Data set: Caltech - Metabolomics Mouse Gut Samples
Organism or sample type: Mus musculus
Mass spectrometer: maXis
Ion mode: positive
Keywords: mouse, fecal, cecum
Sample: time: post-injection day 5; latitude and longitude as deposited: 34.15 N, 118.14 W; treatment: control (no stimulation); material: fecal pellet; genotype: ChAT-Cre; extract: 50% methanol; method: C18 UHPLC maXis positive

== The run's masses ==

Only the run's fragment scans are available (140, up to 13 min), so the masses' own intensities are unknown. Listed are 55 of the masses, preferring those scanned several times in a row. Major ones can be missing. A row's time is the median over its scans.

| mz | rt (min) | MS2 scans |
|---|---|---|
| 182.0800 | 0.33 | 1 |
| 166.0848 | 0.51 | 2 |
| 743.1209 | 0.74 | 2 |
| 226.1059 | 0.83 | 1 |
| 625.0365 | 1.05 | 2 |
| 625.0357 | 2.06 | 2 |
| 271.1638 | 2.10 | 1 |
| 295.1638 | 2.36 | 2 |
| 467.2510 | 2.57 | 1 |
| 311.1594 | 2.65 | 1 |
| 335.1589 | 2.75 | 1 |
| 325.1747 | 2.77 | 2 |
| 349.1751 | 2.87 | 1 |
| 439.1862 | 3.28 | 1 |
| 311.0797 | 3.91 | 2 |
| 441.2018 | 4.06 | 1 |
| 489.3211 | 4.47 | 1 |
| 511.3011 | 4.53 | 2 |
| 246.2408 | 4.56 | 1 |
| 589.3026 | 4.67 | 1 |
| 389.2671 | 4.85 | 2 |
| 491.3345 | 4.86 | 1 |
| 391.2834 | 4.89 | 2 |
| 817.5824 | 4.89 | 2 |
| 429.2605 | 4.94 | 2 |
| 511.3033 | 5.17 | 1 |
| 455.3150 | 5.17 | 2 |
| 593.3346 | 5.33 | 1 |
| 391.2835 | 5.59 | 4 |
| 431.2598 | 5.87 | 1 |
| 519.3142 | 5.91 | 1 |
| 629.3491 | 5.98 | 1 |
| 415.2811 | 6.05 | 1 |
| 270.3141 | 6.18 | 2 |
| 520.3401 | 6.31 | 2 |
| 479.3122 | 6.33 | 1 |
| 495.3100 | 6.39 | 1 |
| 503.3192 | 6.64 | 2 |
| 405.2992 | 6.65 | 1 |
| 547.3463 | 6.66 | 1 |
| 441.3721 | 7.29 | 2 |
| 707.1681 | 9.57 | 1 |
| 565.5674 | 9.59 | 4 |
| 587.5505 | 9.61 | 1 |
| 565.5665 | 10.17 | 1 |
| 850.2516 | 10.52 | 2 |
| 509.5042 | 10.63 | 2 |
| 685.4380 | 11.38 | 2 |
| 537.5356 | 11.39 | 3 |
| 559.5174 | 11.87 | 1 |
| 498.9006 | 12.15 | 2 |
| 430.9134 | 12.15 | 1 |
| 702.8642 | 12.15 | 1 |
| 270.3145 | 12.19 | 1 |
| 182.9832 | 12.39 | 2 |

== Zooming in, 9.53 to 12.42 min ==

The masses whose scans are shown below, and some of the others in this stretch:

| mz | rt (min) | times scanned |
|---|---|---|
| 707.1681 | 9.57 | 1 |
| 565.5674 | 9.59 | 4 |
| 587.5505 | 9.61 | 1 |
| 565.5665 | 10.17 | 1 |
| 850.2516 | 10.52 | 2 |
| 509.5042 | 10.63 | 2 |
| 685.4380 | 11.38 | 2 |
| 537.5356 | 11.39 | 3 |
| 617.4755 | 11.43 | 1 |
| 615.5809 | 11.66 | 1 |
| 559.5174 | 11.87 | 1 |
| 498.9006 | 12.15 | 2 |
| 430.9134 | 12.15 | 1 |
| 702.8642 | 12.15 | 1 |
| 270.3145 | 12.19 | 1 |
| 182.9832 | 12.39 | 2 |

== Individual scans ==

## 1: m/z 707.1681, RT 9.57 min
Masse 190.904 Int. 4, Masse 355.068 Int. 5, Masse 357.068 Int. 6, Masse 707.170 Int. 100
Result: Likely siloxane background ion. A better scan would help confirm this. Confidence 0.93.

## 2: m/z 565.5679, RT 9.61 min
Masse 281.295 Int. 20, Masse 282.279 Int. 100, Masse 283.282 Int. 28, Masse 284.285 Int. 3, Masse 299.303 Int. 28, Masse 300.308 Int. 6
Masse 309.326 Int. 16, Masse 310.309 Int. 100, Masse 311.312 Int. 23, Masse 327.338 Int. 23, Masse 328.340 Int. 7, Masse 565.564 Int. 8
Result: [M+H]+ of C36H72N2O2; probably N-[2-(hexadecanoylamino)ethyl]octadecanamide, CCCCCCCCCCCCCCCCCC(=O)NCCNC(=O)CCCCCCCCCCCCCCC or a near isomer. Confidence 0.73. Class: Fatty Acyls.
Fragment ions: m/z 565.564 C36H73N2O2+ precursor | m/z 310.309 C20H40NO+ | m/z 309.326 C20H41N2+ | m/z 299.303 C18H39N2O+ | m/z 282.279 C18H36NO+

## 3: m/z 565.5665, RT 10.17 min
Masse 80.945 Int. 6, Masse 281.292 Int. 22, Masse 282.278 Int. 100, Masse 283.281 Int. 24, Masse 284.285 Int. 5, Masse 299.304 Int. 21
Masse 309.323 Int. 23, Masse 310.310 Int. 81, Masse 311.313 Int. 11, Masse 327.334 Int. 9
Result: [M+H]+ of C36H72N2O2; probably N-[2-(hexadecanoylamino)ethyl]octadecanamide, CCCCCCCCCCCCCCCCCC(=O)NCCNC(=O)CCCCCCCCCCCCCCC or a near isomer. Confidence 0.73. Class: Fatty Acyls.
Fragment ions: m/z 327.334 C20H43N2O+ | m/z 310.310 C20H40NO+ | m/z 309.323 C20H41N2+ | m/z 299.304 C18H39N2O+ | m/z 282.278 C18H36NO+ | m/z 281.292 C18H37N2+

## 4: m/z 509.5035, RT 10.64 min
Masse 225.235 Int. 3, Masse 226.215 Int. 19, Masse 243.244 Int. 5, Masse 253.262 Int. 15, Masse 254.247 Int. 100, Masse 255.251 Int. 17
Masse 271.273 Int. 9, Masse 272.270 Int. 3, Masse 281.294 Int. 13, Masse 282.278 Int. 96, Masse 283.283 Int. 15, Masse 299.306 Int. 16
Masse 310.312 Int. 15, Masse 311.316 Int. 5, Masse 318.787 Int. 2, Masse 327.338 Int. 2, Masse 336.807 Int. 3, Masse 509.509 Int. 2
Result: [M+H]+ of C32H64N2O2; a weak lead is N-[2-(tetradecanoylamino)ethyl]hexadecanamide, CCCCCCCCCCCCCCCC(=O)NCCNC(=O)CCCCCCCCCCCCC or something close to it. Confidence 0.50. Class: Fatty Acyls.
Fragment ions: m/z 282.278 C18H36NO+ | m/z 281.294 C18H37N2+ | m/z 271.273 C16H35N2O+ | m/z 254.247 C16H32NO+ | m/z 253.262 C16H33N2+ | m/z 226.215 C14H28NO+

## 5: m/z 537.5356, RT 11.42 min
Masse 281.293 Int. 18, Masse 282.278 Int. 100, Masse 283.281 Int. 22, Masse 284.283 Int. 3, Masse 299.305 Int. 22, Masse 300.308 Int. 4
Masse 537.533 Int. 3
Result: [M+H]+ of C34H68N2O2; a weak lead is N-[2-(hexadecanoylamino)ethyl]hexadecanamide, CCCCCCCCCCCCCCCC(=O)NCCNC(=O)CCCCCCCCCCCCCCC or something close to it. Confidence 0.68. Class: Fatty Acyls.
Fragment ions: m/z 537.533 C34H69N2O2+ precursor | m/z 299.305 C18H39N2O+ | m/z 282.278 C18H36NO+ | m/z 281.293 C18H37N2+

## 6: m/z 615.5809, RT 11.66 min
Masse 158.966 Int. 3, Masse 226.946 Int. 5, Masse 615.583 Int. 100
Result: Likely inorganic or metal-containing ion. A better scan would help confirm this. Confidence 0.78.

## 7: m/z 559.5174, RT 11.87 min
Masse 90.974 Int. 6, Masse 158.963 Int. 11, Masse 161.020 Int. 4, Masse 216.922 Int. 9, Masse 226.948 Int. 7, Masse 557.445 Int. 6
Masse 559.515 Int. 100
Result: Likely inorganic or metal-containing ion. Confidence 0.80.

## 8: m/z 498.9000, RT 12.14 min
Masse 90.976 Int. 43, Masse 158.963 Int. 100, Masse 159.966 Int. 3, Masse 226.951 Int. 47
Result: Likely salt cluster ion. Confidence 0.96.

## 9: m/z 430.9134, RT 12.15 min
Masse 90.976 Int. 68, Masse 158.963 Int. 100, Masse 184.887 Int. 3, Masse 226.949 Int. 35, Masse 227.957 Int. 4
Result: Likely salt cluster ion. Confidence 0.84.

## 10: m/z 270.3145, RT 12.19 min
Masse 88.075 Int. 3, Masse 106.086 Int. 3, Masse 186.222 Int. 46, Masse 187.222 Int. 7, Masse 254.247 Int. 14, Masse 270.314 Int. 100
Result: Ion formula C18H40N+; adduct and structure open. A better scan would help confirm this.

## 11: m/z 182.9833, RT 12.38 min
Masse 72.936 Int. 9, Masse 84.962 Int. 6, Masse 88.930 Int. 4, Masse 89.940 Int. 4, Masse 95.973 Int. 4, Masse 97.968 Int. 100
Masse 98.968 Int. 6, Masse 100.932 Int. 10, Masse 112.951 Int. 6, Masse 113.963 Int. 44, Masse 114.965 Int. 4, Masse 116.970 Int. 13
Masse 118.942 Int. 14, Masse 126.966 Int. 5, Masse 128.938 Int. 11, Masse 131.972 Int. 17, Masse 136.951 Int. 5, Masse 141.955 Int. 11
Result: Likely inorganic or metal-containing ion. Confidence 0.80.

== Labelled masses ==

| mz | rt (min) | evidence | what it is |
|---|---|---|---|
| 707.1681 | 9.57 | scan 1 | probably a siloxane background ion |
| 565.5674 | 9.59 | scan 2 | likely N-[2-(hexadecanoylamino)ethyl]octadecanamide or an isomer, C36H72N2O2 [M+H]+, usually a lab contaminant |
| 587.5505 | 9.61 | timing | probably [M+Na]+ of the molecule that gives 565.5674 (likely N-[2-(hexadecanoylamino)ethyl]octadecanamide or an isomer), usually a lab contaminant |
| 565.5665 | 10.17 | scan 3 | likely N-[2-(hexadecanoylamino)ethyl]octadecanamide or an isomer, C36H72N2O2 [M+H]+, usually a lab contaminant |
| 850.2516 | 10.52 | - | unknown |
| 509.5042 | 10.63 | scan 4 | tentatively N-[2-(tetradecanoylamino)ethyl]hexadecanamide or an isomer, C32H64N2O2 [M+H]+, usually a lab contaminant |
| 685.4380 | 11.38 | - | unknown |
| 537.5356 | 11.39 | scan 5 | tentatively N-[2-(hexadecanoylamino)ethyl]hexadecanamide or an isomer, C34H68N2O2 [M+H]+, usually a lab contaminant |
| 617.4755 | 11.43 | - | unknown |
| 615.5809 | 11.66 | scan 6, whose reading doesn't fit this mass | unknown |
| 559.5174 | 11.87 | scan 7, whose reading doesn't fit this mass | unknown |
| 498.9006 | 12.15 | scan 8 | probably a salt cluster ion |
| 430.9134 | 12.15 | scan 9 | probably a salt cluster ion |
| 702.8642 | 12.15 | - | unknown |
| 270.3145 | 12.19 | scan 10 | probably C18H40N+ |
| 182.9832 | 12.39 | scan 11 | probably an inorganic or metal-containing ion |

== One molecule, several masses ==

- At 9.59 min, 2 masses probably come from one molecule, likely N-[2-(hexadecanoylamino)ethyl]octadecanamide or an isomer (C36H72N2O2), usually a lab contaminant: 565.5674 [M+H]+ and 587.5505 [M+Na]+.